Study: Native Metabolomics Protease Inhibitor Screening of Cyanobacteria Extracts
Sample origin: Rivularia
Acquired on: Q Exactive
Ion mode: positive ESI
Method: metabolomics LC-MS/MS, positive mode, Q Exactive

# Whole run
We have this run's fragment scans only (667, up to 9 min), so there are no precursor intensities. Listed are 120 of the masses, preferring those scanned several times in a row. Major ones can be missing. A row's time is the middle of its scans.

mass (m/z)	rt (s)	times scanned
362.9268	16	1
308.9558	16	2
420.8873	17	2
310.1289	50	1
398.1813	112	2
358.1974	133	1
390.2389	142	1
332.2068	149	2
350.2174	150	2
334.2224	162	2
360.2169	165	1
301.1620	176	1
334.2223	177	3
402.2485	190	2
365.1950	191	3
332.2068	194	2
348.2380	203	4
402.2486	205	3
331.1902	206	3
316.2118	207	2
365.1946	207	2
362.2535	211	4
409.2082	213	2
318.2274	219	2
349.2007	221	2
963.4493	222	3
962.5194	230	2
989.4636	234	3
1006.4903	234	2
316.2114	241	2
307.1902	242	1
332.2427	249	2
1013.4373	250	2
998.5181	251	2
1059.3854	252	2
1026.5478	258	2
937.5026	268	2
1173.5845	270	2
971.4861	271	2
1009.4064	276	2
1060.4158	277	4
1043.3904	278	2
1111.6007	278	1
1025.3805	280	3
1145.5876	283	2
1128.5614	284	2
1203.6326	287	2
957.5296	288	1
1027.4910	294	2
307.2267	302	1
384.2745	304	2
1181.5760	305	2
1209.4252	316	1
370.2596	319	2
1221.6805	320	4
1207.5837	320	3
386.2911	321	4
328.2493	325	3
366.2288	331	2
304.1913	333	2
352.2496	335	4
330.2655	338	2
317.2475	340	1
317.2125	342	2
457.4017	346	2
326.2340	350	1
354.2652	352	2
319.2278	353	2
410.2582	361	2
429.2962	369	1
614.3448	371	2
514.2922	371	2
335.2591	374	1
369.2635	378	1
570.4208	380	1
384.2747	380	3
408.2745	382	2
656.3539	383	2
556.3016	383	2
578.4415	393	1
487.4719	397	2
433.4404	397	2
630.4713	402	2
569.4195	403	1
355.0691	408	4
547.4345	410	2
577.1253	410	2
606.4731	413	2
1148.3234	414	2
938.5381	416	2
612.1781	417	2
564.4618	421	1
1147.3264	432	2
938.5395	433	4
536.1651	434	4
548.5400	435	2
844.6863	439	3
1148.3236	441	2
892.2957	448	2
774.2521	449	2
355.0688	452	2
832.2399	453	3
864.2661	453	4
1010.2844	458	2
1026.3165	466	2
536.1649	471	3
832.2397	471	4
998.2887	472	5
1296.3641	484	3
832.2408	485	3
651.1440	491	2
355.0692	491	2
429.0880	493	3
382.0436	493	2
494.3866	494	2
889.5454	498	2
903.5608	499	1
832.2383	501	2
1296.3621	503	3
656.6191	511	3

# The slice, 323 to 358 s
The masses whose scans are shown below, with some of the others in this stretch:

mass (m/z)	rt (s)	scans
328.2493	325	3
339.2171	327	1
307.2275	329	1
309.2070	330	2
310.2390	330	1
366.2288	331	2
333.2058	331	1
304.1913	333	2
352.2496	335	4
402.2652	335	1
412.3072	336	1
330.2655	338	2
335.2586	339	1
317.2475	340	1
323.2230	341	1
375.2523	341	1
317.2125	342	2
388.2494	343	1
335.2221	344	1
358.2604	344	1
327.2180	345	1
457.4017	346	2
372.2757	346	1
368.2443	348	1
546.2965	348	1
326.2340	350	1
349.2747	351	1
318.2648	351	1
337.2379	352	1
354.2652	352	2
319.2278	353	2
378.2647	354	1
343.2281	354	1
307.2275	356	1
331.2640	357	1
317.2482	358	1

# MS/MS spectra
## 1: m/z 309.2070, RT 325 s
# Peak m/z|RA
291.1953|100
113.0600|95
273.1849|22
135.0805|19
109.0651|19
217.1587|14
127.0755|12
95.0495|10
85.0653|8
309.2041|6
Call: Ion formula C18H29O4+; adduct and structure open. Confidence 0.97.

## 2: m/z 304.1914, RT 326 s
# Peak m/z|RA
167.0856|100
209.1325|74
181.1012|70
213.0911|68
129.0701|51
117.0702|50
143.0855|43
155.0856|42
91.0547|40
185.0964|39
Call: Assigned ions: 209.1325 C16H17+, 167.0856 C13H11+, 129.0701 C10H9+, 117.0702 C9H9+. C18H26NO3+; most likely C18H22O3 as [M+NH4]+. No structure assigned. Confidence 0.94.

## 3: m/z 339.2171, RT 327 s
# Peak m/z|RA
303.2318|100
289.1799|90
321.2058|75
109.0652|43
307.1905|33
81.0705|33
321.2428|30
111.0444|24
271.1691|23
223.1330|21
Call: Mass differences fit H2O to 321.2058, CH4O to 307.1905. Peaks explained: 321.2058 C19H29O4+, 307.1905 C18H27O4+, 289.1799 C18H25O3+, 111.0444 C6H7O2+, 109.0652 C7H9O+, 81.0705 C6H9+. Ion formula probably C19H31O5+. Confidence 0.83.

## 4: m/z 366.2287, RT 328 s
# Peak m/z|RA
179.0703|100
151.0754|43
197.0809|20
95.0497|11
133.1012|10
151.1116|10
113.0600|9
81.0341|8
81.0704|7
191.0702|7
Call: Formula candidates: C20H32NO5+ 0.59. If C20H32NO5+: assigned product ions: 179.0703 C10H11O3+, 151.0754 C9H11O2+.

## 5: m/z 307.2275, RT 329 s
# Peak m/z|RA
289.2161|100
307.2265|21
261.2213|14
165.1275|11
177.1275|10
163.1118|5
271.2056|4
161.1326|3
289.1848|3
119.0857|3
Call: Fragments: 289.2161 C19H29O2+, 271.2056 C19H27O+, 261.2213 C18H29O+, 177.1275 C12H17O+, 165.1275 C11H17O+, 163.1118 C11H15O+. Ion formula C19H31O3+; adduct and structure open. Confidence 1.00.

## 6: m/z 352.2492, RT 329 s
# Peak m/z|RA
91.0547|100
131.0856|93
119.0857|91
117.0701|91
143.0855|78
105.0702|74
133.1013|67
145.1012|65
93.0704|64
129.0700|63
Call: C20H34NO4+; most likely C20H30O4 as [M+NH4]+. No structure assigned. Confidence 0.96.

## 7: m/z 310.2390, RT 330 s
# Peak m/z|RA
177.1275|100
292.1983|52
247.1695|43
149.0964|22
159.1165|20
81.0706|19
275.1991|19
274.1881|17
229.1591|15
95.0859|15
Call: Ion formula probably C18H32NO3+. Confidence 0.57.

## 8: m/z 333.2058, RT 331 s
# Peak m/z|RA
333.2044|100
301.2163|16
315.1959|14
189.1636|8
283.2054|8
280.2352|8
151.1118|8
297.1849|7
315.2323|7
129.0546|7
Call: Mass differences fit H2O to 315.1959, 2 H2O to 297.1849. Ion formula C20H29O4+; adduct and structure open. Confidence 1.00.

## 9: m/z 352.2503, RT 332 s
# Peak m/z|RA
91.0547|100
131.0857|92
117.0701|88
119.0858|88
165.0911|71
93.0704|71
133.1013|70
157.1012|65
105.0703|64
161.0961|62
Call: Fragment formulas: 131.0857 C10H11+, 91.0547 C7H7+. C20H34NO4+; most likely C20H30O4 as [M+NH4]+. No structure assigned. Confidence 0.96.

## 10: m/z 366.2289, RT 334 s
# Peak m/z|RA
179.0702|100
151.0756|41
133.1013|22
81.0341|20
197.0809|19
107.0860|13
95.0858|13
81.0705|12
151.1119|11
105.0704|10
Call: Low-mass fragments fit 133.1013 C10H13+, 107.0860 C8H11+, 95.0858 C7H11+, 81.0705 C6H9+, 81.0341 C5H5O+. Formula candidates: C20H32NO5+ 0.46. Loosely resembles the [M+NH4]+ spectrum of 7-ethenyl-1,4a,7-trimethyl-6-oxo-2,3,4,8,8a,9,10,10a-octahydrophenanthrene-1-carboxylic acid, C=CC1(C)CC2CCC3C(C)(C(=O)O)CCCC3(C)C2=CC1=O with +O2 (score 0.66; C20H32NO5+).

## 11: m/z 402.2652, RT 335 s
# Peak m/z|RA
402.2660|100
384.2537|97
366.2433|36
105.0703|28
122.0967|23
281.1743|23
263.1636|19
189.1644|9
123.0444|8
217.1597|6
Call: Ion formula probably C24H36NO4+. Confidence 0.84.

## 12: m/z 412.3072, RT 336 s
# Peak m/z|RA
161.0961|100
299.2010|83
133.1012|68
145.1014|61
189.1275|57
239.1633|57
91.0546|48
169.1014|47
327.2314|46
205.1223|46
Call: Fragment formulas: 299.2010 C20H27O2+, 239.1633 C14H23O3+, 189.1275 C13H17O+, 161.0961 C11H13O+, 145.1014 C11H13+, 133.1012 C10H13+. C23H42NO5+; most likely C23H38O5 as [M+NH4]+. No structure assigned. Confidence 0.96. Class: Fatty Acyls.

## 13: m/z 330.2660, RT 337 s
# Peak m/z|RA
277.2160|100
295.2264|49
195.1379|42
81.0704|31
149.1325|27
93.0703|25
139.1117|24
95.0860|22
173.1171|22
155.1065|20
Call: Tentatively CCCCCC1OC1CC1OC1CCCCCCCC(=O)O or a related isomer (C18H32O4, [M+NH4]+). Confidence 0.51.
Ranked candidates for C18H32O4 [M+NH4]+: 0.41 CCCCCC1OC1CC1OC1CCCCCCCC(=O)O | 0.59 other

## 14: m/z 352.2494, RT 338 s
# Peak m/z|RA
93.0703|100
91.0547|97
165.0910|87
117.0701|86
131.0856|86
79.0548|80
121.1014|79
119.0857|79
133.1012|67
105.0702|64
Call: Assigned product ions: 93.0703 C7H9+, 91.0547 C7H7+. C20H34NO4+; most likely C20H30O4 as [M+NH4]+. No structure assigned. Confidence 0.96.

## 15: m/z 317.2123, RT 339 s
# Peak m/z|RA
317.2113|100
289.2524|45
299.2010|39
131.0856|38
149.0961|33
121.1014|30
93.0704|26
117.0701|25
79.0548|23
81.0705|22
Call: Mass differences fit H2O to 299.2010. Ion formula C20H29O3+; adduct and structure open. Confidence 1.00.

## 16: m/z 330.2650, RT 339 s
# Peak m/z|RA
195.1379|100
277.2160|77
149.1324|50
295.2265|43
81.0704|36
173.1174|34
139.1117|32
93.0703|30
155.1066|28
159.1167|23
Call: Fragments: 295.2265 C18H31O3+, 277.2160 C18H29O2+, 173.1174 C9H17O3+, 149.1324 C11H17+, 139.1117 C9H15O+, 81.0704 C6H9+. Ion formula C18H36NO4+; adduct and structure open. Confidence 1.00.

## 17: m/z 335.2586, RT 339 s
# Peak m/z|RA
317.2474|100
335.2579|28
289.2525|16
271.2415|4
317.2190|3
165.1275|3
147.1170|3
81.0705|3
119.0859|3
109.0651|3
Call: Fragments: 317.2474 C21H33O2+, 147.1170 C11H15+, 119.0859 C9H11+, 81.0705 C6H9+. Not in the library, but it fragments like a known compound (COC(=O)CCC(C)C1CCC2C3CC(=O)C4CC(O)CCC4(C)C3CCC12C) offset by -70.0419 = -C4H6O. That gives C21H34O3 ([M+H]+). The scaffold is a hypothesis.

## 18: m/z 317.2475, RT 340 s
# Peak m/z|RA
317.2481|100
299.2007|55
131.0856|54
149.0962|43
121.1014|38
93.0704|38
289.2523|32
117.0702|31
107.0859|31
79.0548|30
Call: Mass differences fit CO to 289.2523. Peaks explained: 149.0962 C10H13O+, 131.0856 C10H11+, 121.1014 C9H13+. Ion formula C21H33O2+; adduct and structure open. Confidence 1.00.

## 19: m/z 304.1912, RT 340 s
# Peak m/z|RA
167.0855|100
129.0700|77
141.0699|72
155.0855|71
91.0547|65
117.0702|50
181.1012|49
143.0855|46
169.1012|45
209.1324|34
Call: Fragment formulas: 167.0855 C13H11+, 141.0699 C11H9+, 129.0700 C10H9+. C18H26NO3+; most likely C18H22O3 as [M+NH4]+. No structure assigned. Confidence 0.98.

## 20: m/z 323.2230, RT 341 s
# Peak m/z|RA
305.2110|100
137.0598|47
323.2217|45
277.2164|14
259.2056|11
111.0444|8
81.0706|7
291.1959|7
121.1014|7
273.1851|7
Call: C19H31O4+; most likely C19H30O4 as [M+H]+. No structure assigned. Confidence 0.74.

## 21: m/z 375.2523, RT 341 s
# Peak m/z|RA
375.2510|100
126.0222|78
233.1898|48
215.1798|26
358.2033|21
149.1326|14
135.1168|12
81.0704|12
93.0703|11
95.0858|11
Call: Low-mass fragments fit 149.1326 C11H17+, 135.1168 C10H15+, 95.0858 C7H11+, 93.0703 C7H9+, 81.0704 C6H9+.

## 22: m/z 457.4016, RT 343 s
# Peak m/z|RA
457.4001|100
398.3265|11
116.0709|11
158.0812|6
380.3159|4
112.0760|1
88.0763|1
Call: Ion formula C26H53N2O4+; adduct and structure open. Confidence 0.99.

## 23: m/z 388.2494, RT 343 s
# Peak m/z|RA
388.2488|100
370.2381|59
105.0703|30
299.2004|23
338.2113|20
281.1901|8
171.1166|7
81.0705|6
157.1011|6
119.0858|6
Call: Peaks explained: 370.2381 C23H32NO3+, 105.0703 C8H9+. Ion formula probably C23H34NO4+. Confidence 0.83.

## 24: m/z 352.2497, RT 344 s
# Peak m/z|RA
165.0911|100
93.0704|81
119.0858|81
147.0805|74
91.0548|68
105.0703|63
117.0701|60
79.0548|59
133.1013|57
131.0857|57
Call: C20H34NO4+; most likely C20H30O4 as [M+NH4]+. No structure assigned. Confidence 0.95.

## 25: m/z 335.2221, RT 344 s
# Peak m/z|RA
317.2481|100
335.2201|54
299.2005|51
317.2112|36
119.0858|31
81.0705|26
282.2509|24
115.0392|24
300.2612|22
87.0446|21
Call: Mass differences fit H2O to 317.2112, 2 H2O to 299.2005. Peaks explained: 317.2112 C20H29O3+, 299.2005 C20H27O2+, 119.0858 C9H11+, 81.0705 C6H9+. Ion formula C20H31O4+; adduct and structure open. Confidence 1.00.

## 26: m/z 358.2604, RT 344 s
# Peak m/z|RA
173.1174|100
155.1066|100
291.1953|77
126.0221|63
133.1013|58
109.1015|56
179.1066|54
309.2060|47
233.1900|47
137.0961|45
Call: Ion formula probably C19H36NO5+. The call may need more than this one scan. Confidence 0.53.

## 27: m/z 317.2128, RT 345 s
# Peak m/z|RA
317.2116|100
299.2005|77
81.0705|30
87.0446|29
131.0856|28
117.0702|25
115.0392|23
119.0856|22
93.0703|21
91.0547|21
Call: Ion formula probably C20H29O3+. A better scan would help confirm this. Confidence 0.90.

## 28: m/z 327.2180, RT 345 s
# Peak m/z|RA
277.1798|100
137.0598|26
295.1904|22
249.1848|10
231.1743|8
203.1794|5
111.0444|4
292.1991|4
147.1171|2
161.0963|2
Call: Fragments: 295.1904 C17H27O4+, 277.1798 C17H25O3+, 137.0598 C8H9O2+. C18H31O5+; most likely C18H30O5 as [M+H]+. No structure assigned. Confidence 0.96.
Ranked candidates for C18H30O5 [M+H]+: 0.41 11-(2-methoxy-3,4-dimethyl-5-oxofuran-2-yl)undecanoic acid, COC1(CCCCCCCCCCC(=O)O)OC(=O)C(C)=C1C | 0.11 COC(=O)CCCCCCCCCCC1(O)OC(=O)C(C)=C1C | 0.48 other

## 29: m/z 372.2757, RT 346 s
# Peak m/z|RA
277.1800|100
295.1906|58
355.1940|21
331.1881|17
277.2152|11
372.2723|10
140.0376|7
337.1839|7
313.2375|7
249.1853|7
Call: Formula candidates: C20H38NO5+ 0.33.

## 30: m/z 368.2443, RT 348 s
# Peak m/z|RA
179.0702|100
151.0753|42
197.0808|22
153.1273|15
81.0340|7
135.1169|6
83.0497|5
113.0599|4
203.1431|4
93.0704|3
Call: Fragment formulas: 197.0808 C10H13O4+, 179.0702 C10H11O3+, 153.1273 C10H17O+, 151.0753 C9H11O2+. Ion formula probably C20H34NO5+. Confidence 0.71.

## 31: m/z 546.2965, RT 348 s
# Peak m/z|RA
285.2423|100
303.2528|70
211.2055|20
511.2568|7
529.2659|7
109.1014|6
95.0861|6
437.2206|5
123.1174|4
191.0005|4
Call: A weak lead: SQMG 14:0, C23H44O11S, [M+NH4]+. Confidence 0.65.

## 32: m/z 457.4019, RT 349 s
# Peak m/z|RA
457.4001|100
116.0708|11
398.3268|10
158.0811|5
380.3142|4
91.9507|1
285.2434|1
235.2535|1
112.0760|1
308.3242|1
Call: Fragment formulas: 398.3268 C23H44NO4+, 158.0811 C7H12NO3+, 116.0708 C5H10NO2+. Ion formula C26H53N2O4+; adduct and structure open. Confidence 0.99.

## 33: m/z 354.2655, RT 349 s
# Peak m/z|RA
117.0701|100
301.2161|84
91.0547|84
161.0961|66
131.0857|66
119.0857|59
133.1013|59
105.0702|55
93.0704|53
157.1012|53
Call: Ion formula C20H36NO4+; adduct and structure open. Confidence 1.00.

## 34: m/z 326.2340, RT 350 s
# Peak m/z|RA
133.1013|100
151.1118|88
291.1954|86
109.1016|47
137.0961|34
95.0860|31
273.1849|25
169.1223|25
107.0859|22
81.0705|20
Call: Assigned ions: 291.1954 C18H27O3+, 151.1118 C10H15O+, 133.1013 C10H13+, 109.1016 C8H13+. C18H32NO4+; most likely C18H28O4 as [M+NH4]+. No structure assigned. Confidence 0.94.

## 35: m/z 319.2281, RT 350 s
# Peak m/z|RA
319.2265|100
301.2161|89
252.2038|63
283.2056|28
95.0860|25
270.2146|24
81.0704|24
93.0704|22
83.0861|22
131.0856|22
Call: Assigned product ions: 301.2161 C20H29O2+, 283.2056 C20H27O+, 95.0860 C7H11+, 81.0704 C6H9+. Ion formula C20H31O3+; adduct and structure open. Confidence 0.99.
Ranked candidates for C20H32O4 [M+H-H2O]+: 0.12 11-deoxy Prostaglandin E2, CCCCCC(O)C=CC1CCC(=O)C1CC=CCCCC(=O)O | 0.88 other

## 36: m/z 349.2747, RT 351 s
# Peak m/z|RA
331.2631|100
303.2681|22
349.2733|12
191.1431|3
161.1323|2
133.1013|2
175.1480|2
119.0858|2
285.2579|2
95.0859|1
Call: Fragment formulas: 331.2631 C22H35O2+, 303.2681 C21H35O+. Ion formula C22H37O3+; adduct and structure open. Confidence 1.00.
Ranked candidates for C22H36O3 [M+H]+: 0.06 CC=Cc1oc(CCCCCCCCCCCCC(=O)O)c(C)c1C (in silico) | 0.06 CCCC=Cc1oc(CCCCCCCCCCC(=O)O)c(C)c1C | 0.88 other

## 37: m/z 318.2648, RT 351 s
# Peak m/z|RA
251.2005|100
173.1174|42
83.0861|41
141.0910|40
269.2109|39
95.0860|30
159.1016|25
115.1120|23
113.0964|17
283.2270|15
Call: C17H36NO4+; most likely C17H32O4 as [M+NH4]+. No structure assigned. Confidence 0.94.
Ranked candidates for C17H32O4 [M+NH4]+: 0.18 16-methoxy-16-oxohexadecanoic acid, COC(=O)CCCCCCCCCCCCCCC(=O)O | 0.82 other

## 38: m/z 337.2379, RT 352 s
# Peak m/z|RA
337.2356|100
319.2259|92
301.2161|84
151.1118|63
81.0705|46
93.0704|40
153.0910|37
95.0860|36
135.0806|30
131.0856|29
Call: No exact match. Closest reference: FA 18:2;O3 ([M+H-H2O]+ 311.2217), shifted by +26.0157 (+C2H2). Ion formula C20H33O4+. The scaffold is a hypothesis.

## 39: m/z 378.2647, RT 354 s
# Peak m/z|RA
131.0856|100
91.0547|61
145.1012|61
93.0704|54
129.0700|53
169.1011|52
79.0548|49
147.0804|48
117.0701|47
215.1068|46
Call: Peaks explained: 169.1011 C13H13+, 145.1012 C11H13+, 131.0856 C10H11+, 129.0700 C10H9+, 93.0704 C7H9+, 91.0547 C7H7+. Ion formula C22H36NO4+; adduct and structure open. Confidence 1.00.

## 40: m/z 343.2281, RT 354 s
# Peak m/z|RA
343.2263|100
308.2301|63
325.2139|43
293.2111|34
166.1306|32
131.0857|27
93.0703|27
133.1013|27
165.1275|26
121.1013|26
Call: Ion formula C22H31O3+; adduct and structure open. Confidence 1.00.
Ranked candidates for C22H32O4 [M+H-H2O]+: 0.17 Iloprost, CC#CCC(C)C(O)C=CC1C(O)CC2CC(=CCCCC(=O)O)CC21 | 0.83 other

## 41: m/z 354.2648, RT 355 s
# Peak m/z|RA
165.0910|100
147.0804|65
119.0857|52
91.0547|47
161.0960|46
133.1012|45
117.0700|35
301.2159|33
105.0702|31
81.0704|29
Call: C20H36NO4+; most likely C20H32O4 as [M+NH4]+. No structure assigned. Confidence 0.89.

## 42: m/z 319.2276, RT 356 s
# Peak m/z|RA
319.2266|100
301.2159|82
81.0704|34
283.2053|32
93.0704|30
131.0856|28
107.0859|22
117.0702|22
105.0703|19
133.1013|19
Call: Appears at about the same time as scan 41, and the two masses fit one molecule, C20H32O4, as [M+NH4]+ there and [M+H-H2O]+ here. So this ion is probably C20H31O3+.

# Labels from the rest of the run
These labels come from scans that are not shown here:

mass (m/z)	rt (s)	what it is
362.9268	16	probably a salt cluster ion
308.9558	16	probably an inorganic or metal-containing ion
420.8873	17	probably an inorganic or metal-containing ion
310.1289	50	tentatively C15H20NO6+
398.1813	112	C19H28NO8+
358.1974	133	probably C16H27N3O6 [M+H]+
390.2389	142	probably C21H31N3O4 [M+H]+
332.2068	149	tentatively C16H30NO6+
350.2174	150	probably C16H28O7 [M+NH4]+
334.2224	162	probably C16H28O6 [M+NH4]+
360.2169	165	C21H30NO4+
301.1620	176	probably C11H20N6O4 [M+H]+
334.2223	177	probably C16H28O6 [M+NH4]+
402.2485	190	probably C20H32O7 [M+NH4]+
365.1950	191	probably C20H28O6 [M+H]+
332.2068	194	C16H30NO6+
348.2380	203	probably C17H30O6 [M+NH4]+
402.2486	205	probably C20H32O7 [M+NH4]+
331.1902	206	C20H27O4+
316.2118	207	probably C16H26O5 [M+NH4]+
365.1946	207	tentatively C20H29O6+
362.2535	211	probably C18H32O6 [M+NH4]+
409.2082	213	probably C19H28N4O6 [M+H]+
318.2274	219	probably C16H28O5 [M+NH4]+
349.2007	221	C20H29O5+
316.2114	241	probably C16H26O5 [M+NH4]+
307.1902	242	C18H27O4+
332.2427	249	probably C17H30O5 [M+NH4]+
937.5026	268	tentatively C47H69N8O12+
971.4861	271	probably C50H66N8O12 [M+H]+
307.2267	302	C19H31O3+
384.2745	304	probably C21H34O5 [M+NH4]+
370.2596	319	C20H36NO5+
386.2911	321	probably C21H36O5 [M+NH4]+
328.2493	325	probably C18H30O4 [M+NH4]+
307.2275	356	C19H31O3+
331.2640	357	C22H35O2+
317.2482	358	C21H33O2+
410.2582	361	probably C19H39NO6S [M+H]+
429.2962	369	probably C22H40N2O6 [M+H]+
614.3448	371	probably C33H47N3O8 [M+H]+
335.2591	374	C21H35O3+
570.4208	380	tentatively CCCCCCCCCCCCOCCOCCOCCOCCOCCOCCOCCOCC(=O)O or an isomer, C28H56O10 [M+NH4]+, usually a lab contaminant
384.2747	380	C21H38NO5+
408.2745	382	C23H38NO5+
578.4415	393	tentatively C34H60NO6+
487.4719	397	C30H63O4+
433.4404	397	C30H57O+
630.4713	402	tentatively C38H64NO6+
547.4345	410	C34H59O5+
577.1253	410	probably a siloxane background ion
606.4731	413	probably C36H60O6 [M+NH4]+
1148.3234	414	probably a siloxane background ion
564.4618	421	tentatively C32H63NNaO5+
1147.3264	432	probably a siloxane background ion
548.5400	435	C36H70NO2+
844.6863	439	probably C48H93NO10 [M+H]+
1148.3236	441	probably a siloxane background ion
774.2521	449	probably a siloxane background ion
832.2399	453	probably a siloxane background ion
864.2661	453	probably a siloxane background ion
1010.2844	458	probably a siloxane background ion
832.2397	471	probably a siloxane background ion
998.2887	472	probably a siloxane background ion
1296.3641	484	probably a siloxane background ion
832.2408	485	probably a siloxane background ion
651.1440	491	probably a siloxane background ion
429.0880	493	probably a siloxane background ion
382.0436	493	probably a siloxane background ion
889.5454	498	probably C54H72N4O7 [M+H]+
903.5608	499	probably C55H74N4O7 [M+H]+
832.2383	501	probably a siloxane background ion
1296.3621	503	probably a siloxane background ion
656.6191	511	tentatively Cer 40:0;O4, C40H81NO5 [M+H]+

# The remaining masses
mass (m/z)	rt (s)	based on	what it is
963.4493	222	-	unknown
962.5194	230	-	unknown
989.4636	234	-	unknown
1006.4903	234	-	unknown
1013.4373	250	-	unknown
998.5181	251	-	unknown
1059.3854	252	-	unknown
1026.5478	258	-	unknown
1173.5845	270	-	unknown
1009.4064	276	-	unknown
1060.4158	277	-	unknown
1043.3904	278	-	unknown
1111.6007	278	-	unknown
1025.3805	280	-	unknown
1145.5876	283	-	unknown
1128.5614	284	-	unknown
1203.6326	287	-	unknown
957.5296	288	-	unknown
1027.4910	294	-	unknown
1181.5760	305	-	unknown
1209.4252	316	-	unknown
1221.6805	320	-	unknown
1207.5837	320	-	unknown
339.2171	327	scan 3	tentatively C19H31O5+
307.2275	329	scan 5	C19H31O3+
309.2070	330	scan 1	C18H29O4+
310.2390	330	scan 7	tentatively C18H32NO3+
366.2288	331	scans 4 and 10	unknown
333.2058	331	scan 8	C20H29O4+
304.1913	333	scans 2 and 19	probably C18H22O3 [M+NH4]+
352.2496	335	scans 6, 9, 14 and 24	probably C20H30O4 [M+NH4]+
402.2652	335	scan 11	tentatively C24H36NO4+
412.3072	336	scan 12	probably C23H38O5 [M+NH4]+
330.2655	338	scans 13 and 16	tentatively CCCCCC1OC1CC1OC1CCCCCCCC(=O)O or an isomer, C18H32O4 [M+NH4]+
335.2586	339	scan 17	probably C21H34O3 [M+H]+
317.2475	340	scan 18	C21H33O2+
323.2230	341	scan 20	probably C19H30O4 [M+H]+
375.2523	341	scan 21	unknown
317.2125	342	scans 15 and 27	C20H29O3+
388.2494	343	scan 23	tentatively C23H34NO4+
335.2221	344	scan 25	C20H31O4+
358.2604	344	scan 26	tentatively C19H36NO5+
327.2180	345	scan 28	probably C18H30O5 [M+H]+
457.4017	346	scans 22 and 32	C26H53N2O4+
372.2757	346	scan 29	unknown
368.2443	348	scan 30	tentatively C20H34NO5+
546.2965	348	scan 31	tentatively SQMG 14:0, C23H44O11S [M+NH4]+
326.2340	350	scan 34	probably C18H28O4 [M+NH4]+
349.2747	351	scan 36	C22H37O3+
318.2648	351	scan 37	probably C17H32O4 [M+NH4]+
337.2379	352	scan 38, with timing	probably [M+H]+ of the molecule that gives 354.2652 (C20H32O4)
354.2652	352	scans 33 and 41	probably C20H32O4 [M+NH4]+
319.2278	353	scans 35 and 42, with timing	probably [M+H-H2O]+ of the molecule that gives 354.2652 (C20H32O4)
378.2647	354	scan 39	C22H36NO4+
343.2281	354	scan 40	C22H31O3+
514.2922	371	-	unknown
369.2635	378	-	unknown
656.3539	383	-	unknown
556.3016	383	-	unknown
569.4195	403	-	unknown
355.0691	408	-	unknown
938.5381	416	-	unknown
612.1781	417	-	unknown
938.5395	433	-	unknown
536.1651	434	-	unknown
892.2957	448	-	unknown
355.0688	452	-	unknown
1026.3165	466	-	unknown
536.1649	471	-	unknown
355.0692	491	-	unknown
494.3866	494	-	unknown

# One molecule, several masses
- At 352 s, 3 masses probably come from one molecule, C20H32O4: 354.2652 [M+NH4]+, 337.2379 [M+H]+ and 319.2278 [M+H-H2O]+.